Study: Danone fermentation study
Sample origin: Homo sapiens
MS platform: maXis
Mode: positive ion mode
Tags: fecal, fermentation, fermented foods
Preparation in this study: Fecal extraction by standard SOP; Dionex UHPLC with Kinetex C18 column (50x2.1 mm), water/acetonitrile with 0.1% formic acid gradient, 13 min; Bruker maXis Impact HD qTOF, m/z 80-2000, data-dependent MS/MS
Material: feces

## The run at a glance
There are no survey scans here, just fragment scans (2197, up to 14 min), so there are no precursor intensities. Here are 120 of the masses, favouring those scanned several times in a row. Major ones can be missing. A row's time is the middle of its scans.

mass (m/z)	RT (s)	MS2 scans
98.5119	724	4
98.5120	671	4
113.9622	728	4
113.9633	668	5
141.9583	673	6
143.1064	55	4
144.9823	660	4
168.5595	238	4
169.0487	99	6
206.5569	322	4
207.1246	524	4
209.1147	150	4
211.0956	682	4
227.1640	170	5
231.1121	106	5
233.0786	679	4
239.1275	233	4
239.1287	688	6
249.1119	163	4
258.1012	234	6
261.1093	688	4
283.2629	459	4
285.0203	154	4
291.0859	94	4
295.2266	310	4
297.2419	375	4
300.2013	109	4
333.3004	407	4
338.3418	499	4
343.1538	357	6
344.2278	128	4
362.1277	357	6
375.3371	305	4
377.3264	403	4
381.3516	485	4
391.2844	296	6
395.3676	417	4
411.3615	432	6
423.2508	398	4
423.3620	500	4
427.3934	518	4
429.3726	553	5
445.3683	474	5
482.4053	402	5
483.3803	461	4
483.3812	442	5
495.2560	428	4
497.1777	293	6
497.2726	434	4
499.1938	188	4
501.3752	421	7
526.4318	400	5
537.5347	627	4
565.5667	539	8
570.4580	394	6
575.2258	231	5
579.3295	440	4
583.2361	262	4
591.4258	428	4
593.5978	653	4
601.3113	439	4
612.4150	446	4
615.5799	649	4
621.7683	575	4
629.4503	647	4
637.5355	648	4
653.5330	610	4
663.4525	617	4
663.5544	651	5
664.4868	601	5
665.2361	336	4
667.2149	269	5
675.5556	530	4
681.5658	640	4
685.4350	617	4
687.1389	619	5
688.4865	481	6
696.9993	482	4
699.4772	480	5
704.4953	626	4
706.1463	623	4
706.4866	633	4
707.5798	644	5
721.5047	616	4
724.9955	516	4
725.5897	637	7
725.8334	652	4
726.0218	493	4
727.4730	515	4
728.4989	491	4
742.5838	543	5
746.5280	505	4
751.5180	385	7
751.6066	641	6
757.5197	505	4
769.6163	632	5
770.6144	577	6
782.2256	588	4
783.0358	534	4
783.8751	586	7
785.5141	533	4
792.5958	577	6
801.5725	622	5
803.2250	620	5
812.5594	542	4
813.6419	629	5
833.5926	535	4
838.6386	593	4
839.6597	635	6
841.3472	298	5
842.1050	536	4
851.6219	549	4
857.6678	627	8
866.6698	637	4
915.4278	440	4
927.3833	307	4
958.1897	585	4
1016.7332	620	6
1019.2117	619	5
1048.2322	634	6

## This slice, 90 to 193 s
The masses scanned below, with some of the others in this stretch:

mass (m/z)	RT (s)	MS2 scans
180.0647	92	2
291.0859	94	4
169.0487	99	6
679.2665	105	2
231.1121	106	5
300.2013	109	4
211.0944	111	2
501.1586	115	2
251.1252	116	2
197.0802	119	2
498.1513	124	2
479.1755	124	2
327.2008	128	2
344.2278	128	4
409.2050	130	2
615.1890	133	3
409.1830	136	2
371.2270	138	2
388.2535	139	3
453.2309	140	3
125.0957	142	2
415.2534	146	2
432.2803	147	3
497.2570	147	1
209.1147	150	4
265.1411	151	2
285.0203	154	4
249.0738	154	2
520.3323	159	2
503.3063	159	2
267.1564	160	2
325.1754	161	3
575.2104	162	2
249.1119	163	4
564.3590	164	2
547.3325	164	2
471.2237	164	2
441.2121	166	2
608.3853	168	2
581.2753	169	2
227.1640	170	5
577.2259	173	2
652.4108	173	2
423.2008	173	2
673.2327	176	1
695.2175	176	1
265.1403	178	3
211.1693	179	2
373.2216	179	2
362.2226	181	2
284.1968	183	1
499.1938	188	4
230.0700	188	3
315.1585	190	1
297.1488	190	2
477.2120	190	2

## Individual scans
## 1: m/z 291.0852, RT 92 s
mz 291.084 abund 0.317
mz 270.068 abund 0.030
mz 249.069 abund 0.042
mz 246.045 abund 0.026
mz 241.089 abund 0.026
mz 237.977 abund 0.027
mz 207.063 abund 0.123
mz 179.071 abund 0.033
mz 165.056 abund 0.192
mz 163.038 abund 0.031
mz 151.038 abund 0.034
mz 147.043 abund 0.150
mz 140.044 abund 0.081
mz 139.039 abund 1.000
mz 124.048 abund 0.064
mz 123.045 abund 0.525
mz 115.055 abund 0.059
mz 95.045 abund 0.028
epicatechin, C15H14O6, [M+H]+, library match (level 2). SMILES Oc1cc(O)c2c(c1)OC(c1ccc(O)c(O)c1)C(O)C2 Ambiguous: 3`,4,4`,5,7-Pentahydroxyflavan (Oc1cc(O)c2c(c1)OC(c1ccc(O)c(O)c1)CC2O) fits too. (Phenylpropanoids and polyketides > Flavonoids).
Peak formulas, by exact mass:
  m/z 291.084 C15H15O6+ (precursor)
  m/z 179.071 C10H11O3+ loss of C5H4O3
  m/z 163.038 C9H7O3+ loss of C6H8O3
  m/z 147.043 C9H7O2+ loss of C6H8O4
  m/z 139.039 C7H7O3+ loss of C8H8O3
  m/z 123.045 C7H7O2+ loss of C8H8O4

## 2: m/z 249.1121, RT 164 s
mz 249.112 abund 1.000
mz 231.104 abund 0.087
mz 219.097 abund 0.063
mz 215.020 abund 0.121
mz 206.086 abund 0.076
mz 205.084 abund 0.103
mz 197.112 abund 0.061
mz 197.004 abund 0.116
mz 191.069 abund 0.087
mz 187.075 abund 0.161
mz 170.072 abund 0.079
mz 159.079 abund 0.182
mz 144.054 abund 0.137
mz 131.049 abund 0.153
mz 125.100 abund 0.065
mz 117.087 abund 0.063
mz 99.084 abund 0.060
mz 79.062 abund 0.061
The ion is C14H17O4+. Possibly formed in the source.

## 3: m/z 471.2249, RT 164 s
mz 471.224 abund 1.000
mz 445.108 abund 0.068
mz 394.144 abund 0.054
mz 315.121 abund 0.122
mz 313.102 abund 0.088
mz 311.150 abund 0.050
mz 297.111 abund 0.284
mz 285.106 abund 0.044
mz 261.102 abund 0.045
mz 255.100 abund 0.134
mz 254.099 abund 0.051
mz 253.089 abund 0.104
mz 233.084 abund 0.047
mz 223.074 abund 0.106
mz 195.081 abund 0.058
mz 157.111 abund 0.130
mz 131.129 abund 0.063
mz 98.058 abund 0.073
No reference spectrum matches. Formula: undetermined. Low-mass fragments fit 131.129 C5H15N4+.

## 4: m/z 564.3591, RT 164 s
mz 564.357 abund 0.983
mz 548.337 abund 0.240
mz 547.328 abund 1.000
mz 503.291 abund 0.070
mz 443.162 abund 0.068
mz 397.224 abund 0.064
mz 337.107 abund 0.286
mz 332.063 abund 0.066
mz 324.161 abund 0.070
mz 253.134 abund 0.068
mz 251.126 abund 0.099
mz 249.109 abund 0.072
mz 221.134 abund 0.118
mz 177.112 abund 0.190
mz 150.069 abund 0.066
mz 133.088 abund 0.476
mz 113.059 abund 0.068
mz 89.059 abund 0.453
The ion is C24H54NO13+.

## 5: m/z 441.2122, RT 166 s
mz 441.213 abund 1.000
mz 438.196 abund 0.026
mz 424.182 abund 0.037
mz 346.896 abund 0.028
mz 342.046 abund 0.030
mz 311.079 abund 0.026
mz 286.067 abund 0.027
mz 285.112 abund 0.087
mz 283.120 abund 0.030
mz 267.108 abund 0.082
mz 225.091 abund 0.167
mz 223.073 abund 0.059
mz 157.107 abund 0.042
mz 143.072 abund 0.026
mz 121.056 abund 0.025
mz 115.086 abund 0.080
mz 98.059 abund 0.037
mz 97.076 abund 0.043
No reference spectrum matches. Ranked ion formulas (unconfirmed): C23H29N4O5+ 0.12. Low-mass fragments fit 115.086 C5H11N2O+, 97.076 C5H9N2+.

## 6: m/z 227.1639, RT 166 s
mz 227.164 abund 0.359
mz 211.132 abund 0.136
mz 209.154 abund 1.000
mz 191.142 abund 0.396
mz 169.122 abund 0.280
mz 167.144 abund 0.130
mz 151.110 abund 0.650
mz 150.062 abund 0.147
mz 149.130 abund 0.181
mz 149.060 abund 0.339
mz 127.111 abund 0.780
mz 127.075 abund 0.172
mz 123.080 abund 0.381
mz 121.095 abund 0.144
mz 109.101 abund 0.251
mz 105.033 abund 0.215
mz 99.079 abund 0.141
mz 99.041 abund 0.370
Likely formula C13H22O3 ([M+H]+, ion C13H23O3+). Confidence 0.90.
Peak formulas, by exact mass:
  m/z 227.164 C13H23O3+ (precursor)
  m/z 211.132 C12H19O3+ loss of CH4
  m/z 209.154 C13H21O2+ loss of H2O
  m/z 191.142 C13H19O+ loss of 2 H2O
  m/z 169.122 C10H17O2+ loss of C3H6O
  m/z 127.111 C8H15O+ loss of C5H8O2
  m/z 127.075 C7H11O2+ loss of C6H12O
  m/z 123.080 C8H11O+ loss of C5H12O2
  m/z 109.101 C8H13+ loss of C5H10O3
  m/z 105.033 C7H5O+
  m/z 99.079 C6H11O+ loss of C7H12O2

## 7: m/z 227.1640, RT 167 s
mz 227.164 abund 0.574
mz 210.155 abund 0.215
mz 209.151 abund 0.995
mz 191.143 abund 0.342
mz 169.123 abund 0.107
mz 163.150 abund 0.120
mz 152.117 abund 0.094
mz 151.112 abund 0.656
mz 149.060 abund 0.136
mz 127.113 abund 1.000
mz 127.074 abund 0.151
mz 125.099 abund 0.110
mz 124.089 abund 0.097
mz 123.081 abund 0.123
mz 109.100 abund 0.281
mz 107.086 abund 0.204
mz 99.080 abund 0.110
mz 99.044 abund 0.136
Likely formula C13H22O3 ([M+H]+, ion C13H23O3+).

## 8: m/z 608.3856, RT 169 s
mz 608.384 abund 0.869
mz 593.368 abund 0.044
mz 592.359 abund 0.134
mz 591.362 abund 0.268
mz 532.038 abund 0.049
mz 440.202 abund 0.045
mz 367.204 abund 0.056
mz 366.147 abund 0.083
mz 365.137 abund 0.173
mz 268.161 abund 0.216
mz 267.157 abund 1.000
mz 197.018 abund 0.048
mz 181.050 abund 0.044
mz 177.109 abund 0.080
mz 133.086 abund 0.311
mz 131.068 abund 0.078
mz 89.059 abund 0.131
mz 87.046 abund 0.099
The ion is C26H58NO14+. A better scan would help confirm this.

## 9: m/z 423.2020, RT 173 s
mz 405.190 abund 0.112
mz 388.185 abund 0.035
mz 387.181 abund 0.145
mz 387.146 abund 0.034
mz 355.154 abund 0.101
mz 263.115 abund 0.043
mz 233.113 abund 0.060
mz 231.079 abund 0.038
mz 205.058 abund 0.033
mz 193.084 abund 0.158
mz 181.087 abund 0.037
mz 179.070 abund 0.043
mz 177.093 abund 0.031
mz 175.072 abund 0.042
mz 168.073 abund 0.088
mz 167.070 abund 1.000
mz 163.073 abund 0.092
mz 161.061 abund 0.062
Likely formula C22H30O8 ([M+H]+, ion C22H31O8+). A better scan would help confirm this. Confidence 0.76.
Peak formulas, by exact mass:
  m/z 405.190 C22H29O7+ loss of H2O
  m/z 387.181 C22H27O6+ loss of 2 H2O
  m/z 355.154 C21H23O5+
  m/z 179.070 C10H11O3+
  m/z 167.070 C9H11O3+
Structure candidates for C22H30O8 [M+H]+, most likely first:
  5,5'-Dimethoxysecoisolariciresinol, COc1cc(CC(CO)C(CO)Cc2cc(OC)c(O)c(OC)c2)cc(OC)c1O 0.30
  COc1cc(O)c(C(O)C(C)C(CO)Cc2cc(O)c(OC)c(OC)c2)cc1OC (in silico) 0.03
  none of these 0.67

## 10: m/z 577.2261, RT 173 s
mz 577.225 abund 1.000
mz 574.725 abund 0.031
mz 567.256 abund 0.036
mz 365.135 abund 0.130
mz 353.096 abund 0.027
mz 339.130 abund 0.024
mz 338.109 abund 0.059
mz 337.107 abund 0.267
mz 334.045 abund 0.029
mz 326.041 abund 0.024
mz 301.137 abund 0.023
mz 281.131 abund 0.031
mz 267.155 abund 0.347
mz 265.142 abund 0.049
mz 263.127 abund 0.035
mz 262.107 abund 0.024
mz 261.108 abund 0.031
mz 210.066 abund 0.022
Ion formula probably C27H38NaO12+. A better scan would help confirm this. Confidence 0.82.
Peak formulas, by exact mass:
  m/z 577.225 C27H38NaO12+ (precursor)
  m/z 365.135 C20H22NaO5+
  m/z 267.155 C13H24NaO4+
  m/z 263.127 C15H19O4+
  m/z 261.108 C13H18NaO4+

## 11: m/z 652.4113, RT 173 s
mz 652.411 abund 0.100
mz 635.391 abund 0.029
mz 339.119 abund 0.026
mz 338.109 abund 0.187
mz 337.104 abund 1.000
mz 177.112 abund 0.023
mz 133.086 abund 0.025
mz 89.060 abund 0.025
Ion formula probably C28H62NO15+. A better scan would help confirm this.

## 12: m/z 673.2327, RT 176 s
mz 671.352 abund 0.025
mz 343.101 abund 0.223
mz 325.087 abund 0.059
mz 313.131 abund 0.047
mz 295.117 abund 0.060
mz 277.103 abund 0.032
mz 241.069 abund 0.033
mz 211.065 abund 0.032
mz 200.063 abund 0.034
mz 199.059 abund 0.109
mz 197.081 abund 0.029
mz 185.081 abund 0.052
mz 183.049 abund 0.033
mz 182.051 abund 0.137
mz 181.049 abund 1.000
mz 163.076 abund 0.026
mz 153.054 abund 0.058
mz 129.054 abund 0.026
The ion is C30H41O17+. Confidence 0.99. Likely class: Tannins.
Peak formulas, by exact mass:
  m/z 343.101 C15H19O9+
  m/z 295.117 C15H19O6+
  m/z 199.059 C9H11O5+
  m/z 185.081 C9H13O4+
  m/z 181.049 C9H9O4+
  m/z 153.054 C8H9O3+

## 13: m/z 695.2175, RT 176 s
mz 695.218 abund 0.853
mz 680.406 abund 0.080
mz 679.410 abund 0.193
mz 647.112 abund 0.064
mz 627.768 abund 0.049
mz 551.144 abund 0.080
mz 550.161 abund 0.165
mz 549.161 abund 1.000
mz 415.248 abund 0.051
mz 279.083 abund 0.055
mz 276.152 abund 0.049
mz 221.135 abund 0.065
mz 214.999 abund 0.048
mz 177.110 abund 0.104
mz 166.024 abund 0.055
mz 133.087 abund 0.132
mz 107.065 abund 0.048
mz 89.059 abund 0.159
Ion formula probably C30H40NaO17+. A better scan would help confirm this. Confidence 0.88.
Peak formulas, by exact mass:
  m/z 695.218 C30H40NaO17+ (precursor)
  m/z 549.161 C26H29O13+
  m/z 415.248 C25H35O5+
  m/z 279.083 C12H16NaO6+
  m/z 89.059 C4H9O2+

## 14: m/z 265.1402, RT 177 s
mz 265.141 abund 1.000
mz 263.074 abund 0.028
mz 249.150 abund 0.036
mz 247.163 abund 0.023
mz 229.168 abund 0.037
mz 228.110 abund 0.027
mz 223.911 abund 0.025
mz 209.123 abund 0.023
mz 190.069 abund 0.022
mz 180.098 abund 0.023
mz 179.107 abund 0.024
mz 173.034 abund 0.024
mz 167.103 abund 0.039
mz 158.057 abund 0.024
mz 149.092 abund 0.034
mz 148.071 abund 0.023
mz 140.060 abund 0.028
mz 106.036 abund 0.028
Ion formula probably C13H22NaO4+. A better scan would help confirm this.

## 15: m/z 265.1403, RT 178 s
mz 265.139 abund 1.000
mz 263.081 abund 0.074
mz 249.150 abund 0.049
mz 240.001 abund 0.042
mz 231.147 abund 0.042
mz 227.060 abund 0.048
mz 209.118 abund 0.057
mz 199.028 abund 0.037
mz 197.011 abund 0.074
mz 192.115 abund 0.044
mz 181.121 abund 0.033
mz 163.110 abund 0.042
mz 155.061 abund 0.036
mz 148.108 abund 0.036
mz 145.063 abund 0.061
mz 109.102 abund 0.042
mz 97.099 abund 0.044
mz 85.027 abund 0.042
Ion formula probably C13H22NaO4+. A better scan would help confirm this.

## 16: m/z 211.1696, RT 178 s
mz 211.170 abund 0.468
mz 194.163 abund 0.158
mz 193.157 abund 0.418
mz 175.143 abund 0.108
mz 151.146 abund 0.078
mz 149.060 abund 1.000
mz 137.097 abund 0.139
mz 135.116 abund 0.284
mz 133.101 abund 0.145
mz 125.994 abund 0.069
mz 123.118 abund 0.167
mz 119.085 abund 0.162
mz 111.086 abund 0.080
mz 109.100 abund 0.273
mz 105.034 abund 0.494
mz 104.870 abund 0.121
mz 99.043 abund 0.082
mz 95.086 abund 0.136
Ion formula probably C13H23O2+. Possibly formed in the source.

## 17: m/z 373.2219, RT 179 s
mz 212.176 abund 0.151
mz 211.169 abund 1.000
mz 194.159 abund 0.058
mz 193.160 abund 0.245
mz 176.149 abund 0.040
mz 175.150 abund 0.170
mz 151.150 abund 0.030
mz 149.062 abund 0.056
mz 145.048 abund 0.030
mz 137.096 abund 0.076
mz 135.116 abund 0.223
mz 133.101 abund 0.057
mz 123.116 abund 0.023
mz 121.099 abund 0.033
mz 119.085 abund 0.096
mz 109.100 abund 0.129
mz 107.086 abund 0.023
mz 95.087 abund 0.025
Tentatively CC1=C(CCC(C)OC2OC(CO)C(O)C(O)C2O)C(C)(C)CC(=O)C1 or a related isomer (C19H32O7, [M+H]+). Confidence 0.55. Likely class: Fatty Acyls.
Peak formulas, by exact mass:
  m/z 211.169 C13H23O2+ loss of C6H10O5
  m/z 137.096 C9H13O+
  m/z 135.116 C10H15+
  m/z 133.101 C10H13+
  m/z 119.085 C9H11+
  m/z 109.100 C8H13+

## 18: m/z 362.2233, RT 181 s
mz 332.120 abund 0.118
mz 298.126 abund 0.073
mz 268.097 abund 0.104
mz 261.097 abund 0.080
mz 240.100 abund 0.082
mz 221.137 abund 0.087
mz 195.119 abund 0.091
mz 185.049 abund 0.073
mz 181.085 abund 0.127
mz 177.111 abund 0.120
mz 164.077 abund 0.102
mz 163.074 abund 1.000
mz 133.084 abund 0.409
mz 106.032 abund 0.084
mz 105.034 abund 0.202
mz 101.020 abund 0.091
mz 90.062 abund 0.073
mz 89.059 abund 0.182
Ion formula probably C20H29FN3O2+. Confidence 0.58.
Peak formulas, by exact mass:
  m/z 181.085 C8H11N3O2+•
  m/z 163.074 C10H11O2+ loss of C10H18FN3

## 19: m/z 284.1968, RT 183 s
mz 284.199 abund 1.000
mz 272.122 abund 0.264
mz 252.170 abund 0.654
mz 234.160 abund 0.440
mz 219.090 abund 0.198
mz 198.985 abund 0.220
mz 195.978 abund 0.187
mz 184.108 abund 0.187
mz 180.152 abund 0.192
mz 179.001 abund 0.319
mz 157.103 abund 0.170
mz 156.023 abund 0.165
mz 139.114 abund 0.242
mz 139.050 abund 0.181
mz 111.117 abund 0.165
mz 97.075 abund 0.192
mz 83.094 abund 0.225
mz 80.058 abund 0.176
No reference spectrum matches. Formula: undetermined. Precursor loses CH4O to 252.170. Low-mass fragments fit 139.050 C6H7N2O2+, 111.117 C8H15+.

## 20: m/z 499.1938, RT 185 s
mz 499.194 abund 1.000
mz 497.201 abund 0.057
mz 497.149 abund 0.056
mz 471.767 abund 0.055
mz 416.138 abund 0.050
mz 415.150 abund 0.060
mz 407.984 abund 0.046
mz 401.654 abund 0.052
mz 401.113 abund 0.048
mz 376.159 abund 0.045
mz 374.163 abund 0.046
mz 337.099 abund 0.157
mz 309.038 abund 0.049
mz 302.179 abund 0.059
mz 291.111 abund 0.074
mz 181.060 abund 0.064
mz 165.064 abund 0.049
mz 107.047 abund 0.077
Ion formula probably C25H32NaO9+. Another ion of the same compound would help confirm this.

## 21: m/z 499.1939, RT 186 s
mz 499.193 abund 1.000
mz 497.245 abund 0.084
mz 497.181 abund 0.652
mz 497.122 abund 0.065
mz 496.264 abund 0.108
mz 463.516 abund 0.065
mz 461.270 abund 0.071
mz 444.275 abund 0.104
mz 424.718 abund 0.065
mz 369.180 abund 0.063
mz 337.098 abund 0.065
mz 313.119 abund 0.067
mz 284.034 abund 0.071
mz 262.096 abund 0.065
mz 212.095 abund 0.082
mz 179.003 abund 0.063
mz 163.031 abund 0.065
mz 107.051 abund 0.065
Ion formula probably C25H32NaO9+. Another ion of the same compound would help confirm this.

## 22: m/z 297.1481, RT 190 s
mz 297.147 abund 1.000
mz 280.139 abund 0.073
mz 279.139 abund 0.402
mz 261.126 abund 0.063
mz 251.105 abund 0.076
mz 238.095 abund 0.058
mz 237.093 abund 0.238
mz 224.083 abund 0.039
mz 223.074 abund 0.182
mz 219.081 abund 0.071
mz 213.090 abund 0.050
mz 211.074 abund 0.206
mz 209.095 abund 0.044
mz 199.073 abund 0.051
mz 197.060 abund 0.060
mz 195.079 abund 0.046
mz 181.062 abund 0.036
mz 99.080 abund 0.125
Likely formula C19H20O3 ([M+H]+, ion C19H21O3+). Confidence 0.91.
Peak formulas, by exact mass:
  m/z 297.147 C19H21O3+ (precursor)
  m/z 279.139 C19H19O2+ loss of H2O
  m/z 261.126 C19H17O+ loss of 2 H2O
  m/z 251.105 C17H15O2+ loss of C2H6O
  m/z 223.074 C15H11O2+ loss of C4H10O
  m/z 219.081 C16H11O+
  m/z 213.090 C14H13O2+ loss of C5H8O
  m/z 211.074 C14H11O2+ loss of C5H10O
  m/z 209.095 C15H13O+ loss of C4H8O2
  m/z 197.060 C13H9O2+ loss of C6H12O
  m/z 195.079 C14H11O+ loss of C5H10O2
  m/z 99.080 C6H11O+ loss of C13H10O2
Structure candidates for C19H20O3 [M+H]+, most likely first:
  acerogenin E, O=C1CCCCc2ccc(O)c(c2)-c2cc(ccc2O)CC1 0.16
  none of these 0.84

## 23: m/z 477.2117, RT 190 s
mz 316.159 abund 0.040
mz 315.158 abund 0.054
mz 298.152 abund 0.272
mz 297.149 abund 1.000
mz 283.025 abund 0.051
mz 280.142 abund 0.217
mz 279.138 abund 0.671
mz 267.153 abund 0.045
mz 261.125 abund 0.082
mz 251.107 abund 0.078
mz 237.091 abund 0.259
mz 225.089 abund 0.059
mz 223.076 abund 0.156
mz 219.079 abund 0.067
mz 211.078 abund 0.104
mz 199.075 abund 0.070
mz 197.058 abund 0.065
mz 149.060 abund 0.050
Likely formula C25H32O9 ([M+H]+, ion C25H33O9+). Confidence 0.97.
Peak formulas, by exact mass:
  m/z 315.158 C19H23O4+ loss of C6H10O5
  m/z 297.149 C19H21O3+ loss of C6H12O6
  m/z 279.138 C19H19O2+ loss of C6H14O7
  m/z 251.107 C17H15O2+
  m/z 237.091 C16H13O2+
  m/z 223.076 C15H11O2+
  m/z 199.075 C13H11O2+
  m/z 149.060 C9H9O2+

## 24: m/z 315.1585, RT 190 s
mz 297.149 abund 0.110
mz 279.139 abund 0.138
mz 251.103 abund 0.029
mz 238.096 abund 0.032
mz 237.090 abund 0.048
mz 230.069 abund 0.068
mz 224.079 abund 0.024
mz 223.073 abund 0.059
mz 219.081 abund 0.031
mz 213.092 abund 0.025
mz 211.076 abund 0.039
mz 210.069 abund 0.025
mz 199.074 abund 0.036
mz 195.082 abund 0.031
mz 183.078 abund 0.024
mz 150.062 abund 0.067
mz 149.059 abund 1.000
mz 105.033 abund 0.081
Likely formula C19H22O4 ([M+H]+, ion C19H23O4+). Confidence 0.94. Likely class: Benzene and substituted derivatives.
Peak formulas, by exact mass:
  m/z 297.149 C19H21O3+ loss of H2O
  m/z 279.139 C19H19O2+ loss of 2 H2O
  m/z 237.090 C16H13O2+
  m/z 149.059 C9H9O2+ loss of C10H14O2
  m/z 105.033 C7H5O+

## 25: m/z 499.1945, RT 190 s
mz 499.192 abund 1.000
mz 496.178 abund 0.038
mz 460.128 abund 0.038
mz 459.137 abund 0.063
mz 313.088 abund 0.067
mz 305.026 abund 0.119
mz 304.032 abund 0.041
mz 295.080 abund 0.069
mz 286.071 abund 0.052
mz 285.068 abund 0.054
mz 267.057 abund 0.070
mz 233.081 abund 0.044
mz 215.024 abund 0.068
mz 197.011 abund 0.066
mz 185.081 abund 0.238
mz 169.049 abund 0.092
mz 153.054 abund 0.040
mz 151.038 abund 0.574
Appears at about the same time as scan 23, and the two masses fit one molecule, C25H32O9, as [M+H]+ there and [M+Na]+ here. The ion is then C25H32NaO9+.
Peak formulas, by exact mass:
  m/z 499.192 C25H32NaO9+ (precursor)
  m/z 313.088 C12H18NaO8+ loss of C13H14O
  m/z 305.026 C12H10NaO8+ loss of C13H22O
  m/z 233.081 C13H13O4+
  m/z 185.081 C9H13O4+
  m/z 169.049 C8H9O4+
  m/z 153.054 C8H9O3+
  m/z 151.038 C8H7O3+

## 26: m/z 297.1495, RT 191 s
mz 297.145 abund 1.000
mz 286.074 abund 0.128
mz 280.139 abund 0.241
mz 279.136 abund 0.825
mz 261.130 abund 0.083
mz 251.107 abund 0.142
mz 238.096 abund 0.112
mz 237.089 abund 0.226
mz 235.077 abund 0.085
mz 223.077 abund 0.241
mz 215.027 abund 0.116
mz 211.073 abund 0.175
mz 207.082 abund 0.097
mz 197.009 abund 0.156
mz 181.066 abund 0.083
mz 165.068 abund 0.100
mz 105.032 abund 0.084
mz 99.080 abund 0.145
Appears at about the same time as scan 24, and the two masses fit one molecule, C19H22O4, as [M+H]+ there and [M+H-H2O]+ here. From this scan alone: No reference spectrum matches. Ranked ion formulas (unconfirmed): C19H21O3+ 0.86. Assuming C19H21O3+: assigned ions: 279.136 C19H19O2+, 251.107 C17H15O2+, 237.089 C16H13O2+, 99.080 C6H11O+. Precursor loses C2H6O to 251.107.

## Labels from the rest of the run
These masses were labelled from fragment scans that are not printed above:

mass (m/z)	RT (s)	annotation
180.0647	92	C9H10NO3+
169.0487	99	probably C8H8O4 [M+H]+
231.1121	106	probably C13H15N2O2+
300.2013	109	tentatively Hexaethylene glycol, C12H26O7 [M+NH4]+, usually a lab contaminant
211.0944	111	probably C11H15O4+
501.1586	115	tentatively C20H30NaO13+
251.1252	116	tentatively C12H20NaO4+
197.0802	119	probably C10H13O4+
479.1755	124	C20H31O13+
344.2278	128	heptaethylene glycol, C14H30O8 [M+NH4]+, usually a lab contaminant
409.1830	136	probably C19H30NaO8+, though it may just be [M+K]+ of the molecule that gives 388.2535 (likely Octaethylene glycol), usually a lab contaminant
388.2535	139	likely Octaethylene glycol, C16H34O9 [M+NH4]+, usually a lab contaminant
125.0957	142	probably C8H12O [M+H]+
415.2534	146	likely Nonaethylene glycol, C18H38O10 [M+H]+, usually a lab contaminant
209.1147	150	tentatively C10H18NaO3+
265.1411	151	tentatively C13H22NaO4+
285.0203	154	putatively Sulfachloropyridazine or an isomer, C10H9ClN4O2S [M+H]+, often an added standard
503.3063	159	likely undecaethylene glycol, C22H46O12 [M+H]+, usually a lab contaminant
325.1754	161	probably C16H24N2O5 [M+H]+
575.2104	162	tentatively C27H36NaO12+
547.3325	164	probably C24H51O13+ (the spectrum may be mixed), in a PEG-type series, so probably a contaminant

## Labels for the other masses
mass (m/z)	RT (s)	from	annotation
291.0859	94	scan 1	putatively epicatechin or an isomer, C15H14O6 [M+H]+
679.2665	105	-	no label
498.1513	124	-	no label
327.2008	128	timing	probably [M+H]+ of the molecule that gives 344.2278 (heptaethylene glycol), usually a lab contaminant
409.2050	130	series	likely a PEG-type polymer or detergent, in a series 44.026 Da apart in neutral mass
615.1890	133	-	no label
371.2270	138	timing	probably [M+H]+ of the molecule that gives 388.2535 (likely Octaethylene glycol), usually a lab contaminant
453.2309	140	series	likely a PEG-type polymer or detergent, in a series 44.026 Da apart in neutral mass
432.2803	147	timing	probably [M+NH4]+ of the molecule that gives 415.2534 (likely Nonaethylene glycol), usually a lab contaminant
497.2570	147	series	likely a PEG-type polymer or detergent, in a series 44.026 Da apart in neutral mass
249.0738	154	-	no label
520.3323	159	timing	probably [M+NH4]+ of the molecule that gives 503.3063 (likely undecaethylene glycol), usually a lab contaminant
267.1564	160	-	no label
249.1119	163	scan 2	probably C14H17O4+
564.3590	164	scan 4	probably C24H54NO13+, in a PEG-type series, so probably a contaminant
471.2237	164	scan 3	no label
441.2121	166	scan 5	no label
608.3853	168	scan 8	probably C26H58NO14+, in a PEG-type series, so probably a contaminant
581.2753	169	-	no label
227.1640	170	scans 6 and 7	probably C13H22O3 [M+H]+
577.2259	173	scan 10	tentatively C27H38NaO12+
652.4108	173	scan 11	tentatively C28H62NO15+, in a PEG-type series, so probably a contaminant
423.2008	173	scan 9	probably C22H30O8 [M+H]+
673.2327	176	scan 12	C30H41O17+
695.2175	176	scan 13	tentatively C30H40NaO17+
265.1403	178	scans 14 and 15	tentatively C13H22NaO4+
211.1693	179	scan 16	tentatively C13H23O2+
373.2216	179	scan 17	tentatively CC1=C(CCC(C)OC2OC(CO)C(O)C(O)C2O)C(C)(C)CC(=O)C1 or an isomer, C19H32O7 [M+H]+
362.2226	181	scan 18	tentatively C20H29FN3O2+
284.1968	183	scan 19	no label
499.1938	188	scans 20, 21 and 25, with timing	probably [M+Na]+ of the molecule that gives 477.2120 (C25H32O9)
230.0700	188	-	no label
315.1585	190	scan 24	probably C19H22O4 [M+H]+
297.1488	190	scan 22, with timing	probably [M+H-H2O]+ of the molecule that gives 315.1585 (C19H22O4)
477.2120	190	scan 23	probably C25H32O9 [M+H]+

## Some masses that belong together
- At 128 s, 2 masses probably come from one molecule, heptaethylene glycol (C14H30O8), usually a lab contaminant: 344.2278 [M+NH4]+ and 327.2008 [M+H]+.
- At 139 s, 2 masses probably come from one molecule, likely Octaethylene glycol (C16H34O9), usually a lab contaminant: 388.2535 [M+NH4]+ and 371.2270 [M+H]+.
- At 146 s, 2 masses probably come from one molecule, likely Nonaethylene glycol (C18H38O10), usually a lab contaminant: 415.2534 [M+H]+ and 432.2803 [M+NH4]+.
- At 159 s, 2 masses probably come from one molecule, likely undecaethylene glycol (C22H46O12), usually a lab contaminant: 503.3063 [M+H]+ and 520.3323 [M+NH4]+.
- At 190 s, 2 masses probably come from one molecule, C19H22O4: 315.1585 [M+H]+ and 297.1488 [M+H-H2O]+.
- At 190 s, 2 masses probably come from one molecule, C25H32O9: 477.2120 [M+H]+ and 499.1938 [M+Na]+.